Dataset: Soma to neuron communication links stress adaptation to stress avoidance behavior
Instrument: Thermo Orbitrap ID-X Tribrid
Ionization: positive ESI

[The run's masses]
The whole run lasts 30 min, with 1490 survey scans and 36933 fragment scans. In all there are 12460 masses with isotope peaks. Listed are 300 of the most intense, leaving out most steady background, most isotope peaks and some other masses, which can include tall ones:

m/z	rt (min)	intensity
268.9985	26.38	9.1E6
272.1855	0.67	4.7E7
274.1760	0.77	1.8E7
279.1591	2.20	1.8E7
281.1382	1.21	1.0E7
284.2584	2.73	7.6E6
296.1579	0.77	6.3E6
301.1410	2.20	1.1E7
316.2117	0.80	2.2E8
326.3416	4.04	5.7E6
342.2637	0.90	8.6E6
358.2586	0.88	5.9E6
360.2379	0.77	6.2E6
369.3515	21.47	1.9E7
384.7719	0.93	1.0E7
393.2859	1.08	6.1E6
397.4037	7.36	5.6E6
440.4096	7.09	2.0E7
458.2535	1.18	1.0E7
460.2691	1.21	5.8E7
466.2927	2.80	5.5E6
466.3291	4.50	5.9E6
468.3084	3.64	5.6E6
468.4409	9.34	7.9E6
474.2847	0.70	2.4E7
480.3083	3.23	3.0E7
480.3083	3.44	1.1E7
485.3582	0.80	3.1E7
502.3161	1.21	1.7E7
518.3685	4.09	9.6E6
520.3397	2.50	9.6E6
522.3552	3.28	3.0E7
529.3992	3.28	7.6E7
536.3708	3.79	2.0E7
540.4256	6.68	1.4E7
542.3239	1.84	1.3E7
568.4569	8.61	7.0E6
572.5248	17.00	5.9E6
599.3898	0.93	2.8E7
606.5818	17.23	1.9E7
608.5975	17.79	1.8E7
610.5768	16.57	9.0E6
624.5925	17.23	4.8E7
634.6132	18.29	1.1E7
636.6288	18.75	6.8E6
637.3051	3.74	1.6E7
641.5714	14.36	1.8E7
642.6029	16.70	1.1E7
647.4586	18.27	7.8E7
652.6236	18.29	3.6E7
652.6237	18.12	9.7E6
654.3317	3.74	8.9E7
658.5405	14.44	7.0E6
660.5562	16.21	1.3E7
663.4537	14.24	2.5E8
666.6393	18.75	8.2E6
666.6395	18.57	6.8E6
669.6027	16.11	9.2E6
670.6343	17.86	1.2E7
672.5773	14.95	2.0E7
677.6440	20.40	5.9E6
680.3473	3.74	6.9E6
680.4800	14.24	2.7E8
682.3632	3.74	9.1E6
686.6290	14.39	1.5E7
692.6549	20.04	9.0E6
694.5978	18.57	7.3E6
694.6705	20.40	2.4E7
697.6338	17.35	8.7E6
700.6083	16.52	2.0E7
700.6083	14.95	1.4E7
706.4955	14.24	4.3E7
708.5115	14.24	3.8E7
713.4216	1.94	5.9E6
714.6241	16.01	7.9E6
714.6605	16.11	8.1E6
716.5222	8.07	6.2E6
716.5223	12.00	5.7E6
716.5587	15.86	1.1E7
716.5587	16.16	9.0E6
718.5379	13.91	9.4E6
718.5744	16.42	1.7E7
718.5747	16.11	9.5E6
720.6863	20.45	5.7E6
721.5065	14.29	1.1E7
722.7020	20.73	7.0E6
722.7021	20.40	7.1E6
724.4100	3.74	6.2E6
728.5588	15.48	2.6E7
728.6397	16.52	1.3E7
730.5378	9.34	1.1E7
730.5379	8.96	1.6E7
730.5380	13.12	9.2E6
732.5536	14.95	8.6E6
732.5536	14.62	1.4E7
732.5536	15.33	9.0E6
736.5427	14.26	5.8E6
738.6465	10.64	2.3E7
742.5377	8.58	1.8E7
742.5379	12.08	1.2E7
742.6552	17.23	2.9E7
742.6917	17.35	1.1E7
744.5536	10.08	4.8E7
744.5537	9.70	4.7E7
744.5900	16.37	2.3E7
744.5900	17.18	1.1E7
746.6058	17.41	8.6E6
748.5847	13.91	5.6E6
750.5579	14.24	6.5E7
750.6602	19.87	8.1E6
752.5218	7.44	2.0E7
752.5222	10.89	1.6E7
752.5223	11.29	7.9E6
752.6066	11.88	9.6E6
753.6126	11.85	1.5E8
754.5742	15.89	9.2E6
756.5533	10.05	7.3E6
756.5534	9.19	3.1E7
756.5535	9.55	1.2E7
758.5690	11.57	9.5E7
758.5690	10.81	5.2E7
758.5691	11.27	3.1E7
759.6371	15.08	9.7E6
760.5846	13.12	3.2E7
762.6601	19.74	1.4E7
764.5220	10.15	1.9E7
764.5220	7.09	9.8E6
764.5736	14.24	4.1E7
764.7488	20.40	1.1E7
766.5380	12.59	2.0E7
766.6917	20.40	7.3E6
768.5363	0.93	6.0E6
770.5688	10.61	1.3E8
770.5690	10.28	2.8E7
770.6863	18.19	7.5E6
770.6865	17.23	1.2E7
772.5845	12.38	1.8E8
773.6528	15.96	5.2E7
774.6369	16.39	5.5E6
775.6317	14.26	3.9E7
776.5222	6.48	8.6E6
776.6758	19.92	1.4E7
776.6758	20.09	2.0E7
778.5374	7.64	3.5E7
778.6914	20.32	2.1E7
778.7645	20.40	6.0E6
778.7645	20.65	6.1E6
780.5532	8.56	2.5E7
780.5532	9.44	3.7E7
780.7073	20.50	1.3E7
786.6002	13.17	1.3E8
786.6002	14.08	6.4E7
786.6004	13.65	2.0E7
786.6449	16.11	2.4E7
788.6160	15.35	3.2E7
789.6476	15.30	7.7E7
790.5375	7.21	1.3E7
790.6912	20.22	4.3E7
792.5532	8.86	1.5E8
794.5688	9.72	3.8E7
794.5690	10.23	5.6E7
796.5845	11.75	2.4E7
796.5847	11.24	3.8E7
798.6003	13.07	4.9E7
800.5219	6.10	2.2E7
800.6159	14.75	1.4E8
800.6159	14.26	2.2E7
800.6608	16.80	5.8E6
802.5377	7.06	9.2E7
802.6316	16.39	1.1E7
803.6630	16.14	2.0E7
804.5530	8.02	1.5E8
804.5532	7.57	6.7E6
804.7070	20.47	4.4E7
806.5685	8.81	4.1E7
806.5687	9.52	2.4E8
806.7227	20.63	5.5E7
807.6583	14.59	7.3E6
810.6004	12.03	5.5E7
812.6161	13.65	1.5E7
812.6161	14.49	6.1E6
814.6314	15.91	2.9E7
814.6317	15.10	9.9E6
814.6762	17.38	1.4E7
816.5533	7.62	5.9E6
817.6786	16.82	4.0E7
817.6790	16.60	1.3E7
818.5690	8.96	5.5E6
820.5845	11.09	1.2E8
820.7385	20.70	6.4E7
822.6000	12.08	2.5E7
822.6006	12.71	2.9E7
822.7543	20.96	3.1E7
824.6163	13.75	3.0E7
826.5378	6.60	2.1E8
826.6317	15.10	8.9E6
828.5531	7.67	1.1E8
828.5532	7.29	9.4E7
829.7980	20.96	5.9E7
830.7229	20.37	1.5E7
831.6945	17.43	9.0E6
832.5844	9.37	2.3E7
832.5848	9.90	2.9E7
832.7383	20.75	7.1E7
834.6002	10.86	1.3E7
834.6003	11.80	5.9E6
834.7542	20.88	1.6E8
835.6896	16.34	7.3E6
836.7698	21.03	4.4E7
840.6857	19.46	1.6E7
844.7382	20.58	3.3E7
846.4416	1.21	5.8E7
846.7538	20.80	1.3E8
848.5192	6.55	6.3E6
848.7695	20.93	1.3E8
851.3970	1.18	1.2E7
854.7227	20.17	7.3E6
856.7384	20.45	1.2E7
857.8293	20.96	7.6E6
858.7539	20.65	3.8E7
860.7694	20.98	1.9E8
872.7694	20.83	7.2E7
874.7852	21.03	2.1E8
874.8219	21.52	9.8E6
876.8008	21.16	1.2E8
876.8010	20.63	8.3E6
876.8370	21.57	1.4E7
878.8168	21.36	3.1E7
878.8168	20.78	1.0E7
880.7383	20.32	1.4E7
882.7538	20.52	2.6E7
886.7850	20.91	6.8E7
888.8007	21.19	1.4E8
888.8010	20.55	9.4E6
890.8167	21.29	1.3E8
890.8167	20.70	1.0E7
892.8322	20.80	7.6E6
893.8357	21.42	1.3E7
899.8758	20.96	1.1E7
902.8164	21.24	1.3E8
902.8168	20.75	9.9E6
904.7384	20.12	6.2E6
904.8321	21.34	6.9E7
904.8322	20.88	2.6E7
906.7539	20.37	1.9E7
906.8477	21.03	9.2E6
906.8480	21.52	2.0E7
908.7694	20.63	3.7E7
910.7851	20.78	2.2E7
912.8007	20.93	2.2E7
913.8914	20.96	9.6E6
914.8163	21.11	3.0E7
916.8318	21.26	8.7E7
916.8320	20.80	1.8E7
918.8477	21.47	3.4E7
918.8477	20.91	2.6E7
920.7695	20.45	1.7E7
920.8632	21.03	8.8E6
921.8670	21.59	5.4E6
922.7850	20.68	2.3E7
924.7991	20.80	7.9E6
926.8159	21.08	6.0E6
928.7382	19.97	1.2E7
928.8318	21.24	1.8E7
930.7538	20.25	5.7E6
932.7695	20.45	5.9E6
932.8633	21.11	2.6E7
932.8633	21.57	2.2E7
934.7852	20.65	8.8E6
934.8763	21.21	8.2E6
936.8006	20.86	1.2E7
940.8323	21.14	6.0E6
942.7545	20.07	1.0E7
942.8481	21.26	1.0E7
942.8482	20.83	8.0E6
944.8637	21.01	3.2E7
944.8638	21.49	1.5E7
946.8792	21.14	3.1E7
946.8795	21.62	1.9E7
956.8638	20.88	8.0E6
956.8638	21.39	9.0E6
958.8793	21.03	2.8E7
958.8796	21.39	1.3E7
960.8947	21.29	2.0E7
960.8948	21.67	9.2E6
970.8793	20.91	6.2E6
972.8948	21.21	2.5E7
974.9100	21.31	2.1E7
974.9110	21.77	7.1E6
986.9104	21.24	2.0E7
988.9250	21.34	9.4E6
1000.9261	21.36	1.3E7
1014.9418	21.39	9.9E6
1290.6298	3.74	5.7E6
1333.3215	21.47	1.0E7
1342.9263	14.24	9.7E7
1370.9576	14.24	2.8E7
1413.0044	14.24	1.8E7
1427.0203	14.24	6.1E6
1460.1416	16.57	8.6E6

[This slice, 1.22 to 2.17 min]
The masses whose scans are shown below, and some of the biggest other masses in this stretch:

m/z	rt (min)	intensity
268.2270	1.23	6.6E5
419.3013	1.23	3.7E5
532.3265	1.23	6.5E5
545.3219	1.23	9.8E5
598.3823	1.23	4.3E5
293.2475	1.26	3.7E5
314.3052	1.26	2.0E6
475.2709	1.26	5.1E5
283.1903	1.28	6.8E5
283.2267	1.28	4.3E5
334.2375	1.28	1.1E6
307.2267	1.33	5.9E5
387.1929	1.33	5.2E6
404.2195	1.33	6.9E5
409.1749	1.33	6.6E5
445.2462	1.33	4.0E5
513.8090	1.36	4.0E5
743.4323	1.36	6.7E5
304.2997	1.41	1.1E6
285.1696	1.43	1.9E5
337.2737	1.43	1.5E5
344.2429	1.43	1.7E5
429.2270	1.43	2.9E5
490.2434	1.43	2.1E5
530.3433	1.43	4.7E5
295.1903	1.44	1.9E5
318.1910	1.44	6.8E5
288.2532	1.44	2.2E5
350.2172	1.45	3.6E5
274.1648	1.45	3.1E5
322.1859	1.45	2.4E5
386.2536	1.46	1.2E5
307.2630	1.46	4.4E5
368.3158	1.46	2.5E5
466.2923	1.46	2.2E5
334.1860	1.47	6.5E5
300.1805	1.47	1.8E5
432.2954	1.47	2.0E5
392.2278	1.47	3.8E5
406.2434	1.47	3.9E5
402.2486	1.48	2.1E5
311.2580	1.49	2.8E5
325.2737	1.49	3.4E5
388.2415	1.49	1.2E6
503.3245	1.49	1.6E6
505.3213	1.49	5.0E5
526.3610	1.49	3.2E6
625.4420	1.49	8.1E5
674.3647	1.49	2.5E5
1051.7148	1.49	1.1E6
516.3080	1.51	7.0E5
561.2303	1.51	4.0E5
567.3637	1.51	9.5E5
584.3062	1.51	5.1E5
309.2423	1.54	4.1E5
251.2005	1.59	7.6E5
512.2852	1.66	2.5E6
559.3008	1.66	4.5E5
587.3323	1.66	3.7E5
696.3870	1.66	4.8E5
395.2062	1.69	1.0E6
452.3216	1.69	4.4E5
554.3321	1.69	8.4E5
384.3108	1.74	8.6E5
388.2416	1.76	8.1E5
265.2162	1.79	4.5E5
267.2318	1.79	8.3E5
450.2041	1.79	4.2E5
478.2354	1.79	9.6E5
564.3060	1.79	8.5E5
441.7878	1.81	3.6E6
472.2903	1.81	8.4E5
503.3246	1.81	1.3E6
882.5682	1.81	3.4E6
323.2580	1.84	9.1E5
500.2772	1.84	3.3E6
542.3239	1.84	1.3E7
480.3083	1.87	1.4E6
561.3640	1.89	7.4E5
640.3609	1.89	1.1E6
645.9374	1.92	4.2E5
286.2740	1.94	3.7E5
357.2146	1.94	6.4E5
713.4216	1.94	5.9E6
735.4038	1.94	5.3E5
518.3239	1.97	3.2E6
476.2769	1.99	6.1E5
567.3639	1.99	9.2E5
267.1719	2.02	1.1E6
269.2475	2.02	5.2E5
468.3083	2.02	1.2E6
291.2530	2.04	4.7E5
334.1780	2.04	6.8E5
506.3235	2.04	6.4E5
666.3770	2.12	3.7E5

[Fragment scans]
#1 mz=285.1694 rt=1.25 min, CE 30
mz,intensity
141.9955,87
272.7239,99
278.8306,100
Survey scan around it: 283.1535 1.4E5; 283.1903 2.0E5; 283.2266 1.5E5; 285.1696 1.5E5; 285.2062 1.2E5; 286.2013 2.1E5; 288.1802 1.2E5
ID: Ion formula probably C15H25O5+. Another ion of the same compound would help confirm this. Much of the strong signal is not assigned to this ion.

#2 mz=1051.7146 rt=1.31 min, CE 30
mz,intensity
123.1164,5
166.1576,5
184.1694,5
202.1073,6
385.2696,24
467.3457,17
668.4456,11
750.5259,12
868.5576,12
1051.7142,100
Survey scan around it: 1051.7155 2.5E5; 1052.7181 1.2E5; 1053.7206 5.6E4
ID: Fragments with one fitting formula: 123.1164 C9H15+. No formula scored well. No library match.

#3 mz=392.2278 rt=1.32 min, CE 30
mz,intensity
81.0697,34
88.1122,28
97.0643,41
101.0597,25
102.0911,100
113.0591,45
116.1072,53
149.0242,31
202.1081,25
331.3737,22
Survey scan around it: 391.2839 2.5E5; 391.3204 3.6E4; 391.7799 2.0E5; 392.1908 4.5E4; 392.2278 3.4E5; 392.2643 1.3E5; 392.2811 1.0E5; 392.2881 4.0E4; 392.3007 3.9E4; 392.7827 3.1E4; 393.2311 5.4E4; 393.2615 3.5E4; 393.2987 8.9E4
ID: Ion formula probably C18H34NO8+. Confidence 0.74. The spectrum may be mixed.
Annotated peaks:
- 81.0697: C6H9+
- 88.1122: C5H14N+
- 97.0643: C6H9O+
- 101.0597: C5H9O2+
- 102.0911: C5H12NO+
- 113.0591: C6H9O2+
- 116.1072: C6H14NO+

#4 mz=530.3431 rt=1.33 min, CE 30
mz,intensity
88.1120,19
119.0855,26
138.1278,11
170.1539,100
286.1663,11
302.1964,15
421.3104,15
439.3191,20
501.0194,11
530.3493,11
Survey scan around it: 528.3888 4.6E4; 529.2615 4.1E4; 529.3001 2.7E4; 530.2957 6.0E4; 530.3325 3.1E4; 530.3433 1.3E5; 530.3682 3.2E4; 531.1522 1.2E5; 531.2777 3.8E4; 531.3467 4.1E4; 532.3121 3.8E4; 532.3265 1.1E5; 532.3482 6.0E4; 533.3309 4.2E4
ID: Fragments with one fitting formula: 170.1539 C10H20NO+, 138.1278 C9H16N+, 119.0855 C9H11+, 88.1120 C5H14N+. No formula scored well. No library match.

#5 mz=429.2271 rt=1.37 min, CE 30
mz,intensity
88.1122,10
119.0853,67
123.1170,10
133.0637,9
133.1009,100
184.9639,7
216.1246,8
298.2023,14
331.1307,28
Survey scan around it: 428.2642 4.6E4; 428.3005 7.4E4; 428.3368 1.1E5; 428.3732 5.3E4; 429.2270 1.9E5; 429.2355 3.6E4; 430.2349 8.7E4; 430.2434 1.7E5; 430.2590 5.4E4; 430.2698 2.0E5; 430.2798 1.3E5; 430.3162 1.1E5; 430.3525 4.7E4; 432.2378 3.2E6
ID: Ion formula probably C25H33O6+. Confidence 0.66.
Annotated peaks:
- 119.0853: C9H11+
- 123.1170: C9H15+
- 133.0637: C9H9O+
- 133.1009: C10H13+

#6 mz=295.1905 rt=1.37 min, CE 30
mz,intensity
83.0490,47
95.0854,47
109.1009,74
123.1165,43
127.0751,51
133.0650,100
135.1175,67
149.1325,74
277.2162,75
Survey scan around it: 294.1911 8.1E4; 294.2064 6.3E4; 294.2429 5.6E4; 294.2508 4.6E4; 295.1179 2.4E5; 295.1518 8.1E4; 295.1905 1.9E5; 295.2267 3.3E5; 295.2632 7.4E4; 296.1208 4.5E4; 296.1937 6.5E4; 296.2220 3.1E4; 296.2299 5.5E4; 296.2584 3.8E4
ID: Ion formula probably C17H27O4+. Confidence 0.86. The spectrum may be mixed.
Annotated peaks:
- 83.0490: C5H7O+
- 95.0854: C7H11+
- 109.1009: C8H13+
- 123.1165: C9H15+
- 127.0751: C7H11O2+
- 133.0650: C9H9O+
- 135.1175: C10H15+
- 149.1325: C11H17+

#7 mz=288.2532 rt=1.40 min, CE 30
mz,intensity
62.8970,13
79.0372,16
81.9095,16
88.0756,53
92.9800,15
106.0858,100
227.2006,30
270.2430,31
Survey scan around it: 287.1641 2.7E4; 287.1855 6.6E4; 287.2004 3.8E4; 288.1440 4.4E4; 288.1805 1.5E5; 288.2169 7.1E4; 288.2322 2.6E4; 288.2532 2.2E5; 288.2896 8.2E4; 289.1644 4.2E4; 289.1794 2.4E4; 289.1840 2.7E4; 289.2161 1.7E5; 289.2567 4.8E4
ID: [M+H]+ of C16H33NO3: Lauryl diethanolamide, CCCCCCCCCCCC(=O)N(CCO)CCO, or an isomer much like it. Confidence 0.96. Class: Fatty Acyls.
Chance of each structure for C16H33NO3 [M+H]+:
- Lauryl diethanolamide, CCCCCCCCCCCC(=O)N(CCO)CCO 15%
- something else 85%
Annotated peaks:
- 88.0756: C4H10NO+
- 106.0858: C4H12NO2+
- 227.2006: C14H27O2+
- 270.2430: C16H32NO2+

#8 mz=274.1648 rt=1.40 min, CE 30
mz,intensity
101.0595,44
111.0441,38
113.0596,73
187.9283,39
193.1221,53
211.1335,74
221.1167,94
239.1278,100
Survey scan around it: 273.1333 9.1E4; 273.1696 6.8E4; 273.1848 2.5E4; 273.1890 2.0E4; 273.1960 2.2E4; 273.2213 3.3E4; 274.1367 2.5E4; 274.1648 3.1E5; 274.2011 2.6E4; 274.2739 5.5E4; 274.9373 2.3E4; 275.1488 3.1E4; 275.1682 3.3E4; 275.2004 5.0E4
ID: Ion C13H24NO5+, likely [M+NH4]+ of C13H20O5; structure open. Confidence 0.93.
Chance of each structure for C13H20O5 [M+NH4]+:
- CC1CC(C)(C2OC(=O)C(C)C(O)C2C)OC1=O 19%
- CC(=O)C1(C)CC2(O)CC(C)(C(C)=O)OC2(C)O1 8%
- something else 73%
Annotated peaks:
- 101.0595: C5H9O2+
- 111.0441: C6H7O2+
- 113.0596: C6H9O2+
- 193.1221: C12H17O2+
- 211.1335: C12H19O3+
- 221.1167: C13H17O3+
- 239.1278: C13H19O4+

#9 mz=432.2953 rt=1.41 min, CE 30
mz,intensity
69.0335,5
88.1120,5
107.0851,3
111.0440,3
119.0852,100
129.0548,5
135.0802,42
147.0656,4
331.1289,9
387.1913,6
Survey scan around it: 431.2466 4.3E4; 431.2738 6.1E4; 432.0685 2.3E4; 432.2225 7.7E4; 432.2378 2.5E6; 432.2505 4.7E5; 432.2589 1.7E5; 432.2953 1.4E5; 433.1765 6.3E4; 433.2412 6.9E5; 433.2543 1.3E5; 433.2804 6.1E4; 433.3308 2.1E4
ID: Ion formula probably C22H42NO7+. Another ion of the same compound would help confirm this. Confidence 0.69. The spectrum may be mixed.
Annotated peaks:
- 69.0335: C4H5O+
- 88.1120: C5H14N+
- 119.0852: C9H11+
- 129.0548: C6H9O3+
- 135.0802: C9H11O+
- 147.0656: C6H11O4+

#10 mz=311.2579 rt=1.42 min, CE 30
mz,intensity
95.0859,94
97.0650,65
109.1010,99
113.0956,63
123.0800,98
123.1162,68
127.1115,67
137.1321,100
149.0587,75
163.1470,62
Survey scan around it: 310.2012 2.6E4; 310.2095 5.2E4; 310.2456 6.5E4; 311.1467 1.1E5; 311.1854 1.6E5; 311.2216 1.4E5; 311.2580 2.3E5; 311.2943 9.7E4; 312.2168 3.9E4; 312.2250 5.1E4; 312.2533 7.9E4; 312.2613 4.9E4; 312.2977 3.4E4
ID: Composition C19H35O3+; not identified further. Confidence 0.96.
Annotated peaks:
- 95.0859: C7H11+
- 97.0650: C6H9O+
- 109.1010: C8H13+
- 113.0956: C7H13O+
- 123.0800: C8H11O+
- 123.1162: C9H15+
- 127.1115: C8H15O+
- 137.1321: C10H17+
- 163.1470: C12H19+

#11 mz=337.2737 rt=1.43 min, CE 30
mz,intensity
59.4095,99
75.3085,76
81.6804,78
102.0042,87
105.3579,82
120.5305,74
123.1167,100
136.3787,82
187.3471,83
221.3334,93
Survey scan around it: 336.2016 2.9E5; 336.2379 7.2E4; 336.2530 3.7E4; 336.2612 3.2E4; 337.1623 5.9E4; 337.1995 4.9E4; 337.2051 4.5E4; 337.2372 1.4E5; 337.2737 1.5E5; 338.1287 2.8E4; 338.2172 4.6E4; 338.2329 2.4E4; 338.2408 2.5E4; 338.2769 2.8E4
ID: Composition C21H37O3+; not identified further. This scan alone may not settle the call. Much of the strong signal is not assigned to this ion. The spectrum may be mixed.

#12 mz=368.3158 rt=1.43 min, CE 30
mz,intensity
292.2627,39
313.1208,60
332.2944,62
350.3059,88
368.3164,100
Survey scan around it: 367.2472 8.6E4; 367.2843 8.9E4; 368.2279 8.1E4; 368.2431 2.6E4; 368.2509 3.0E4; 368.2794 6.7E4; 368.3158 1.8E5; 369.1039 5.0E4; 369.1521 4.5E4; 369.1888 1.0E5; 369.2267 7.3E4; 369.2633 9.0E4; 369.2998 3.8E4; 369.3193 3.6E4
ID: Composition C22H42NO3+; not identified further. The spectrum may be mixed.

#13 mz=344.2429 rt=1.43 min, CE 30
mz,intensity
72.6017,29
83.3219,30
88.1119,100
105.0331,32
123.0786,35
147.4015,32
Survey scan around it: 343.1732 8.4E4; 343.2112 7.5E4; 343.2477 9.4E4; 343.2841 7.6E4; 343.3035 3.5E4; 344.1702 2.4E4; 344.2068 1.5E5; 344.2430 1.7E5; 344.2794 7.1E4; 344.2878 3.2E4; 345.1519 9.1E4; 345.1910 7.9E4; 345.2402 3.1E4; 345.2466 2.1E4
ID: Composition C18H34NO5+; not identified further. This scan alone may not settle the call. Confidence 0.93. The spectrum may be mixed.
Annotated peaks:
- 88.1119: C5H14N+
- 105.0331: C7H5O+

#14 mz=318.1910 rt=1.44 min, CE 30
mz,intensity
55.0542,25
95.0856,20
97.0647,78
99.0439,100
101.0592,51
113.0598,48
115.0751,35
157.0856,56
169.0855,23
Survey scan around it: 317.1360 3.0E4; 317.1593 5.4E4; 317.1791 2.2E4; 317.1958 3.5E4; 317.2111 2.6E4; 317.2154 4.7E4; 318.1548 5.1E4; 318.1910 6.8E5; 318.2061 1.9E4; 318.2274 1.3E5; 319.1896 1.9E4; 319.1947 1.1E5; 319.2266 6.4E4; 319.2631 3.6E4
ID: Composition C15H28NO6+; not identified further. Confidence 0.99.
Annotated peaks:
- 55.0542: C4H7+
- 95.0856: C7H11+
- 97.0647: C6H9O+
- 99.0439: C5H7O2+
- 101.0592: C5H9O2+
- 113.0598: C6H9O2+
- 115.0751: C6H11O2+
- 157.0856: C8H13O3+
- 169.0855: C9H13O3+

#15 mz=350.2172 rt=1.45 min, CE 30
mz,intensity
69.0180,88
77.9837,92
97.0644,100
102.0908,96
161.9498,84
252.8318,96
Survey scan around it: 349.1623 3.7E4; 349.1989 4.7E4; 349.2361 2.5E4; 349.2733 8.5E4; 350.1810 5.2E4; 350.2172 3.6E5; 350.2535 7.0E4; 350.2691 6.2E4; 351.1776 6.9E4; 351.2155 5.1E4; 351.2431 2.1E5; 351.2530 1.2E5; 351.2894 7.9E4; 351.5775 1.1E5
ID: Ion formula probably C16H32NO7+. Another ion of the same compound would help confirm this.

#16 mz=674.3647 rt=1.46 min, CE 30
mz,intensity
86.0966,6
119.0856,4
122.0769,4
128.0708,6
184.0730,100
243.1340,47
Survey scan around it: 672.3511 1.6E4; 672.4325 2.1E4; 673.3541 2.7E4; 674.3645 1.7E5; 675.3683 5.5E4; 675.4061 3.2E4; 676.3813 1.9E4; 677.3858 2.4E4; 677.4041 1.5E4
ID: Fragments with one fitting formula: 128.0708 C6H10NO2+, 86.0966 C5H12N+. Tentative formulas, best first: C35H52N3O10+, score 0.29. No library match.

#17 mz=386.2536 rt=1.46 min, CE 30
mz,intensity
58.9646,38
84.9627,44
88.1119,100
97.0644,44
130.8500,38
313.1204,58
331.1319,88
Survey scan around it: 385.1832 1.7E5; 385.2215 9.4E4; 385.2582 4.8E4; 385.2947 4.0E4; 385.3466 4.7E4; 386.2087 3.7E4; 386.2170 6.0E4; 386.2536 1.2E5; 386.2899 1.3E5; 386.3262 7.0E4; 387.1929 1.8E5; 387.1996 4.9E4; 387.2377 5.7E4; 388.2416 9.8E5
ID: Ion formula probably C20H36NO6+. Much of the strong signal is not assigned to this ion. The spectrum may be mixed.

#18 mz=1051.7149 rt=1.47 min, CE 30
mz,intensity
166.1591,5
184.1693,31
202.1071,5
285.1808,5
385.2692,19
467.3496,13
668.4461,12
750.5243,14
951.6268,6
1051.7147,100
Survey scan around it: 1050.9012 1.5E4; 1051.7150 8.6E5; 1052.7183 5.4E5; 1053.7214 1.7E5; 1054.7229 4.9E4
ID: Fragments with one fitting formula: 166.1591 C11H20N+. No formula scored well. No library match.

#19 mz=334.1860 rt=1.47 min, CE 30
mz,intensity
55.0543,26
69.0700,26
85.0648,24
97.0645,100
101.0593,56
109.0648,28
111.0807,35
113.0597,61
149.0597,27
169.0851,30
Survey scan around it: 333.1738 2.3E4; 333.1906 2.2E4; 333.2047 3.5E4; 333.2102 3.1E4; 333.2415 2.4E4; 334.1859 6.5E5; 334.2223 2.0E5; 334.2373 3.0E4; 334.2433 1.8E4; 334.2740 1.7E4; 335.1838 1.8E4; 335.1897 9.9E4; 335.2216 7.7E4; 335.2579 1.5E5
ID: Composition C15H28NO7+; not identified further. Confidence 0.97.
Annotated peaks:
- 55.0543: C4H7+
- 69.0700: C5H9+
- 85.0648: C5H9O+
- 97.0645: C6H9O+
- 101.0593: C5H9O2+
- 109.0648: C7H9O+
- 111.0807: C7H11O+
- 113.0597: C6H9O2+
- 149.0597: C9H9O2+
- 169.0851: C9H13O3+

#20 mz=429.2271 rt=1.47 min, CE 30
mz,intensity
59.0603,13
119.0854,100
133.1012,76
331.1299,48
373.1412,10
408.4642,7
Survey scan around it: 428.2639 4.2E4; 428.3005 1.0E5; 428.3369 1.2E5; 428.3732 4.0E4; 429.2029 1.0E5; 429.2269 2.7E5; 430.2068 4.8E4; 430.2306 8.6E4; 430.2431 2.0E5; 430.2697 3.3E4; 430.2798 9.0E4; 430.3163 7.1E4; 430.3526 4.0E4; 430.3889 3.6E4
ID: Ion formula probably C25H33O6+. This scan alone may not settle the call. Confidence 0.87.
Annotated peaks:
- 119.0854: C9H11+
- 133.1012: C10H13+

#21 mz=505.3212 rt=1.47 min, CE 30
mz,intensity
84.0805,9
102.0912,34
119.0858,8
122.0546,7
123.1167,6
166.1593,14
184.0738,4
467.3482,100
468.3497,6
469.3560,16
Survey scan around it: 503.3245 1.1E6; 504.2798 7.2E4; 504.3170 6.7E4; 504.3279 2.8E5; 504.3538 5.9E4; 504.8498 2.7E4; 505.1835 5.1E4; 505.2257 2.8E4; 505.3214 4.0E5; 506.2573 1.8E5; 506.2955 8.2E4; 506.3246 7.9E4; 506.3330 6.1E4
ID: Fragments with one fitting formula: 123.1167 C9H15+, 119.0858 C9H11+, 102.0912 C5H12NO+, 84.0805 C5H10N+. No formula scored well. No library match.

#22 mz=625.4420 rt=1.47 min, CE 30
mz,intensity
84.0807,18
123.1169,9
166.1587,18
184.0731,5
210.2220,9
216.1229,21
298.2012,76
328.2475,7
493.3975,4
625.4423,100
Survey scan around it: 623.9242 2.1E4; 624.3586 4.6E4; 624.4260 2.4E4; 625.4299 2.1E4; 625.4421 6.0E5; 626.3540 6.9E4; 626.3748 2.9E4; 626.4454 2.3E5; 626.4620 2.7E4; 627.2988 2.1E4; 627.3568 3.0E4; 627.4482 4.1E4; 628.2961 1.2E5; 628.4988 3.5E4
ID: Tentative formulas, best first: C34H61N2O8+, score 0.77. Assuming C34H61N2O8+: fragments: 328.2475 C18H34NO4+, 298.2012 C16H28NO4+, 216.1229 C10H18NO4+, 210.2220 C14H28N+, 166.1587 C11H20N+, 123.1169 C9H15+, 84.0807 C5H10N+. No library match.

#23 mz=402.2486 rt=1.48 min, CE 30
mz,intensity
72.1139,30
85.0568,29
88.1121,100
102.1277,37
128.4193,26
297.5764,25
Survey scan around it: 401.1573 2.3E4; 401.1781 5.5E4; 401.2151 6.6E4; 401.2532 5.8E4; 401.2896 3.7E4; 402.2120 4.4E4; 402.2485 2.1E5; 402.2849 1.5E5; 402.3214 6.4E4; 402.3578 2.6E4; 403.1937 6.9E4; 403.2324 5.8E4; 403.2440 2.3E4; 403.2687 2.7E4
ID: Ion formula probably C20H36NO7+. Another ion of the same compound would help confirm this. Confidence 0.59. The spectrum may be mixed.
Annotated peaks:
- 88.1121: C5H14N+
- 102.1277: C6H16N+

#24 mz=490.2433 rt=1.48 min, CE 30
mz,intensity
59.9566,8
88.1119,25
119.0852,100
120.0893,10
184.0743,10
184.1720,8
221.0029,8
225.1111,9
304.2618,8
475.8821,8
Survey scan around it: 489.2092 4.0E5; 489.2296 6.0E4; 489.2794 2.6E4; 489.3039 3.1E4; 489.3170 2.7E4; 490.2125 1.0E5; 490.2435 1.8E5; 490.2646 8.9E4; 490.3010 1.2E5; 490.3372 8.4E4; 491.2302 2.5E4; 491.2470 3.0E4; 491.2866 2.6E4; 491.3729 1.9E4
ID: Fragments with one fitting formula: 119.0852 C9H11+, 88.1119 C5H14N+. No formula scored well. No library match. The spectrum may be mixed.

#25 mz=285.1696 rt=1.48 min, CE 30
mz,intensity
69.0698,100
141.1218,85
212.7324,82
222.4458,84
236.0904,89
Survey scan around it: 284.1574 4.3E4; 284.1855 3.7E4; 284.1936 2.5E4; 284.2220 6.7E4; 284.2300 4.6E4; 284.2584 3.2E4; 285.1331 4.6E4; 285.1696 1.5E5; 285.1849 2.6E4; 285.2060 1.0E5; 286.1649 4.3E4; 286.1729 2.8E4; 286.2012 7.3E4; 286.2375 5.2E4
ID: Ion formula probably C15H25O5+. Much of the strong signal is not assigned to this ion. The spectrum may be mixed.

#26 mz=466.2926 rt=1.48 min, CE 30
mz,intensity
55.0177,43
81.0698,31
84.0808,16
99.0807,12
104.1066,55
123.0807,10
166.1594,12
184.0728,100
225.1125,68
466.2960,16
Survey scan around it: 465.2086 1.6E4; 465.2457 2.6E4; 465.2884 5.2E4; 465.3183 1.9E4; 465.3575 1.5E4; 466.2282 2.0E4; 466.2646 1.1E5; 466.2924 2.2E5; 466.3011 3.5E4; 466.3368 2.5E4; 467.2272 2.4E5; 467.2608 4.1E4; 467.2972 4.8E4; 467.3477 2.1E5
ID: lysophosphatidylcholine; LPC 14:1; C22H44NO7P; [M+H]+.
Annotated peaks:
- 55.0177: C3H3O+
- 81.0698: C6H9+
- 84.0808: C5H10N+
- 99.0807: C6H11O+
- 104.1066: C5H14NO+
- 123.0807: C8H11O+
- 166.1594: C11H20N+
- 184.0728: C5H15NO4P+
- 225.1125: C12H17O4+
- 466.2960: precursor

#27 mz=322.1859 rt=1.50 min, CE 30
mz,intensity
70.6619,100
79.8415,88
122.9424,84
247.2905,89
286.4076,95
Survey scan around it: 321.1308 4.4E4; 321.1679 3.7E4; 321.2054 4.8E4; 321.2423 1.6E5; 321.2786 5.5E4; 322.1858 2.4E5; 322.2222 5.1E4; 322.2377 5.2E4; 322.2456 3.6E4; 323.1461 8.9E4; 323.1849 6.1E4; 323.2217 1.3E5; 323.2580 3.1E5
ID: Ion formula probably C14H28NO7+. Another ion of the same compound would help confirm this. Much of the strong signal is not assigned to this ion.

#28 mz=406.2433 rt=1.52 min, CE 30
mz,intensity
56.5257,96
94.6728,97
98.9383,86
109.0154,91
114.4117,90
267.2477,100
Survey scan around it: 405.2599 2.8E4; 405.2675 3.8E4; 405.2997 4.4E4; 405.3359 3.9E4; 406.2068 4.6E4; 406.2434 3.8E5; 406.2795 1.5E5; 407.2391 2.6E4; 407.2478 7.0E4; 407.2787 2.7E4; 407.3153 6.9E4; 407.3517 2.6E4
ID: Ion formula probably C19H36NO8+. This scan alone may not settle the call. Much of the strong signal is not assigned to this ion.

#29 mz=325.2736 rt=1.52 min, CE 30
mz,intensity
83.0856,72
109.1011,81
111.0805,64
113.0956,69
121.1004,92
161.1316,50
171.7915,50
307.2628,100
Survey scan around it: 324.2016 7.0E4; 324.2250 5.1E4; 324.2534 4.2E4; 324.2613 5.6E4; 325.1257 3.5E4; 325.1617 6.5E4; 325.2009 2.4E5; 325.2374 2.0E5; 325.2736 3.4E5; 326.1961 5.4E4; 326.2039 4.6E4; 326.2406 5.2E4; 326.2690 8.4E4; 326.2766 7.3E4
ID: Tentatively the lipid FA 20:2;O (C20H36O3, [M+H]+). Confidence 0.62. The spectrum may be mixed.
Annotated peaks:
- 83.0856: C6H11+
- 109.1011: C8H13+
- 111.0805: C7H11O+
- 113.0956: C7H13O+
- 121.1004: C9H13+
- 161.1316: C12H17+
- 307.2628: C20H35O2+

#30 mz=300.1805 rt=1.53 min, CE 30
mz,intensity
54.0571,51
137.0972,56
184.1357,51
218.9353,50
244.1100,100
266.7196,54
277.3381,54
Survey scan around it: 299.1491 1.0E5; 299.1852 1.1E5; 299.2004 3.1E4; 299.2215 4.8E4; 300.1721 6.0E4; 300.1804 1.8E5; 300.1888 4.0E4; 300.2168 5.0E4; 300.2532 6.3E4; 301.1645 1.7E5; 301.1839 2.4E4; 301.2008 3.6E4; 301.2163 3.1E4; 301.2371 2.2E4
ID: Ion formula probably C15H26NO5+. This scan alone may not settle the call. Much of the strong signal is not assigned to this ion. The spectrum may be mixed.

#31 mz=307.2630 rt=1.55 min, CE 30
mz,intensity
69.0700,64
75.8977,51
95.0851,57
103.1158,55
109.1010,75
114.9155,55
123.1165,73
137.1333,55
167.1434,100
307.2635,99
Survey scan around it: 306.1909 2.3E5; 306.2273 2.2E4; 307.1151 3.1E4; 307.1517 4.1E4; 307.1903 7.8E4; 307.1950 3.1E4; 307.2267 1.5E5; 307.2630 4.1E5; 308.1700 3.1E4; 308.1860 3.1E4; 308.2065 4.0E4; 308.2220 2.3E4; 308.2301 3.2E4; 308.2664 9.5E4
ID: Composition C20H35O2+; not identified further. Confidence 1.00.
Annotated peaks:
- 69.0700: C5H9+
- 95.0851: C7H11+
- 109.1010: C8H13+
- 123.1165: C9H15+
- 167.1434: C11H19O+
- 307.2635: precursor

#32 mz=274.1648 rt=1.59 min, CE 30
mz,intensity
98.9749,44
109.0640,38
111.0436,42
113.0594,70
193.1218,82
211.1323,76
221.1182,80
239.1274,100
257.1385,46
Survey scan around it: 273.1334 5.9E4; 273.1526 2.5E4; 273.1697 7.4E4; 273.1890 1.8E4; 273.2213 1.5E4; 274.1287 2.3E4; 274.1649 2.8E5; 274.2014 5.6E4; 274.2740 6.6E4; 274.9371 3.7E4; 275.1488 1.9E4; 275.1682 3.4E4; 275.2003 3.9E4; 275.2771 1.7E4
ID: Ion C13H24NO5+, likely [M+NH4]+ of C13H20O5; structure open. Confidence 0.96.
Annotated peaks:
- 109.0640: C7H9O+
- 111.0436: C6H7O2+
- 113.0594: C6H9O2+
- 193.1218: C12H17O2+
- 211.1323: C12H19O3+
- 239.1274: C13H19O4+
- 257.1385: C13H21O5+

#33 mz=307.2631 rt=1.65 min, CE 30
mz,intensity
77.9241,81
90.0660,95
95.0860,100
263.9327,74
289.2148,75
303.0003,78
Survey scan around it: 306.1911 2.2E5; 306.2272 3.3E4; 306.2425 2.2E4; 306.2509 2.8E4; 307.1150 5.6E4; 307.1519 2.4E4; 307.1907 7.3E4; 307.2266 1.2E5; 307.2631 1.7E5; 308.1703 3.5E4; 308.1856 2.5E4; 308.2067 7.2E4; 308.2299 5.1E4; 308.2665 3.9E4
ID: Ion formula probably C20H35O2+. Much of the strong signal is not assigned to this ion. The spectrum may be mixed.

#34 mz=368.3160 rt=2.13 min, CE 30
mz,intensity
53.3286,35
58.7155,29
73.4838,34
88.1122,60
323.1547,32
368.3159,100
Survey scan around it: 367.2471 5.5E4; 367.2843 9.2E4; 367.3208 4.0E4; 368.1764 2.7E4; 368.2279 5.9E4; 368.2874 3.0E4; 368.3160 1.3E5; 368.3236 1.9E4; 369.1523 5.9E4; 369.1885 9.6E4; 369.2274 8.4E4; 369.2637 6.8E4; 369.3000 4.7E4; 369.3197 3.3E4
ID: Composition C22H42NO3+; not identified further. This scan alone may not settle the call. The spectrum may be mixed.

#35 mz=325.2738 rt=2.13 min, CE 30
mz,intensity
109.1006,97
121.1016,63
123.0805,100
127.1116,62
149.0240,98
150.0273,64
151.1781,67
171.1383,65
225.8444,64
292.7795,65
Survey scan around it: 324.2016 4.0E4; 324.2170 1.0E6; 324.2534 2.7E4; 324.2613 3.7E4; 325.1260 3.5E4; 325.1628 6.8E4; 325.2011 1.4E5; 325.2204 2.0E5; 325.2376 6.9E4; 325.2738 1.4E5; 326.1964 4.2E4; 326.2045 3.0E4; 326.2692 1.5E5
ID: Ion formula probably C20H37O3+. This scan alone may not settle the call. The spectrum may be mixed.

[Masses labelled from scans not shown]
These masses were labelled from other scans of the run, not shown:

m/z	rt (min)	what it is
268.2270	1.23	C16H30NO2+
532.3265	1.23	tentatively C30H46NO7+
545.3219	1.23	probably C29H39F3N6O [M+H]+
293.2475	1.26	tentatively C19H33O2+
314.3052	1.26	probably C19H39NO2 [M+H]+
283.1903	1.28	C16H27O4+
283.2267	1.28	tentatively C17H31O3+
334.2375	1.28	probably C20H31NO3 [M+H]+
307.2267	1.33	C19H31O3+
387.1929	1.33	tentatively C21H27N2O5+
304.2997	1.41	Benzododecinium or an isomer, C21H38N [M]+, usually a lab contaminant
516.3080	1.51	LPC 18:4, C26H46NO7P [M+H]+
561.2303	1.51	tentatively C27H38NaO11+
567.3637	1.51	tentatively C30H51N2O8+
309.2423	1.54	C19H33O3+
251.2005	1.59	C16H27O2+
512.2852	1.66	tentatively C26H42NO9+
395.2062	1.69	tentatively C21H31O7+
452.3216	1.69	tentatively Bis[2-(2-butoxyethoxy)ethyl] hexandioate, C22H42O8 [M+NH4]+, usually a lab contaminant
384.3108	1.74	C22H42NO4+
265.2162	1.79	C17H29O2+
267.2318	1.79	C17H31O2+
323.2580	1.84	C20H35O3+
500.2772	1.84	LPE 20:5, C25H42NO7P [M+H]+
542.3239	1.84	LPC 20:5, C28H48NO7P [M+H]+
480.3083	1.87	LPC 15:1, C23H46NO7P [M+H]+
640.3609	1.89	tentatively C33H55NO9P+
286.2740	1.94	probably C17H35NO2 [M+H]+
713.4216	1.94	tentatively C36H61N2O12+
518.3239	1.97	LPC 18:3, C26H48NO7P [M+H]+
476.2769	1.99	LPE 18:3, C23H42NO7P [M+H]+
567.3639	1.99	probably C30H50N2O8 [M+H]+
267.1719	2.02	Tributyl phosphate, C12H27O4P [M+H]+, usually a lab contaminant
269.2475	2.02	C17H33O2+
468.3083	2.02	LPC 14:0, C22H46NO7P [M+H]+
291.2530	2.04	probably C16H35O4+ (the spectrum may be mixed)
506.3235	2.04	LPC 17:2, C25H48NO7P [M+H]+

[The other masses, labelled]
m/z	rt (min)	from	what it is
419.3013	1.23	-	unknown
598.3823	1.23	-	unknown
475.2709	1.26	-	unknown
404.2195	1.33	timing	probably [M+NH4]+ of the molecule that gives 387.1929 (tentatively C21H26N2O5)
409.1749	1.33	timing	probably [M+Na]+ of the molecule that gives 387.1929 (tentatively C21H26N2O5)
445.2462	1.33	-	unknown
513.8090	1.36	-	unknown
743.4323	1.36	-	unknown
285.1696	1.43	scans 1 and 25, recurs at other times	tentatively C15H25O5+ (the spectrum may be mixed) (perhaps background, or a peak's tail)
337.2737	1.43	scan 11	probably C21H37O3+ (the spectrum may be mixed)
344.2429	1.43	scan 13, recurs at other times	probably C18H34NO5+ (the spectrum may be mixed) (perhaps background, or a peak's tail)
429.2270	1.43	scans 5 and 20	tentatively C25H33O6+
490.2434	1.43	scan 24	unknown
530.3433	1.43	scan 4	unknown
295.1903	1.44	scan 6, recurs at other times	tentatively C17H27O4+ (the spectrum may be mixed) (perhaps background, or a peak's tail)
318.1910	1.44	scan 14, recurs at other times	C15H28NO6+ (perhaps background, or a peak's tail)
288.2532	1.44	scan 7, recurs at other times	Lauryl diethanolamide or an isomer, C16H33NO3 [M+H]+, usually a lab contaminant (perhaps background, or a peak's tail)
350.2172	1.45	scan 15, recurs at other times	tentatively C16H32NO7+ (perhaps background, or a peak's tail)
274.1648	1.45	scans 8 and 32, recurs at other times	probably C13H20O5 [M+NH4]+ (perhaps background, or a peak's tail)
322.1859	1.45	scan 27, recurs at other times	tentatively C14H28NO7+ (the spectrum may be mixed) (perhaps background, or a peak's tail)
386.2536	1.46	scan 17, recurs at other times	tentatively C20H36NO6+ (the spectrum may be mixed) (perhaps background, or a peak's tail)
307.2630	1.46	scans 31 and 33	C20H35O2+
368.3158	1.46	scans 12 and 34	probably C22H42NO3+ (the spectrum may be mixed)
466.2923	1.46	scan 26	LPC 14:1, C22H44NO7P [M+H]+
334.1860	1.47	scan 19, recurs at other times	C15H28NO7+ (perhaps background, or a peak's tail)
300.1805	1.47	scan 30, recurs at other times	tentatively C15H26NO5+ (the spectrum may be mixed) (perhaps background, or a peak's tail)
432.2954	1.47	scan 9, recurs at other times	tentatively C22H42NO7+ (the spectrum may be mixed) (perhaps background, or a peak's tail)
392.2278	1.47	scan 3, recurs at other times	tentatively C18H34NO8+ (the spectrum may be mixed) (perhaps background, or a peak's tail)
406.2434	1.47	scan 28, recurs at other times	tentatively C19H36NO8+ (the spectrum may be mixed) (perhaps background, or a peak's tail)
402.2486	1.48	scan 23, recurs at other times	tentatively C20H36NO7+ (the spectrum may be mixed) (perhaps background, or a peak's tail)
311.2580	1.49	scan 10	C19H35O3+
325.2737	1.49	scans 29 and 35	tentatively FA 20:2;O, C20H36O3 [M+H]+ (the spectrum may be mixed)
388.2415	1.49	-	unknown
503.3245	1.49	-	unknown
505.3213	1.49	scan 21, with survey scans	probably an isotope peak of 503.3245
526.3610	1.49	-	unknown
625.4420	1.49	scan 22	unknown
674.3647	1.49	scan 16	unknown
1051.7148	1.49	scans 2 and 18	unknown
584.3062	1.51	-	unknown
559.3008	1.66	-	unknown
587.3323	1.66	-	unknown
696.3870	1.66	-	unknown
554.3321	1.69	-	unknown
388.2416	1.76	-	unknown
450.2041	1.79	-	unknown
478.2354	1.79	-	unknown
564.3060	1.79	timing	probably [M+Na]+ of the molecule that gives 542.3239 (LPC 20:5)
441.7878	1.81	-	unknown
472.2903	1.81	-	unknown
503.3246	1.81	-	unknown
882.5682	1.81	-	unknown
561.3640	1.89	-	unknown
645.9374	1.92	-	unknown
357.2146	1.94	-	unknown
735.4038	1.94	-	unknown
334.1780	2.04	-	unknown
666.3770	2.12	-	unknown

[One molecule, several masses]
- At 1.33 min, 3 masses probably come from one molecule, C21H26N2O5: 387.1929 [M+H]+, 409.1749 [M+Na]+ and 404.2195 [M+NH4]+.
- At 1.84 min, 2 masses probably come from one molecule, LPC 20:5 (C28H48NO7P): 542.3239 [M+H]+ and 564.3060 [M+Na]+.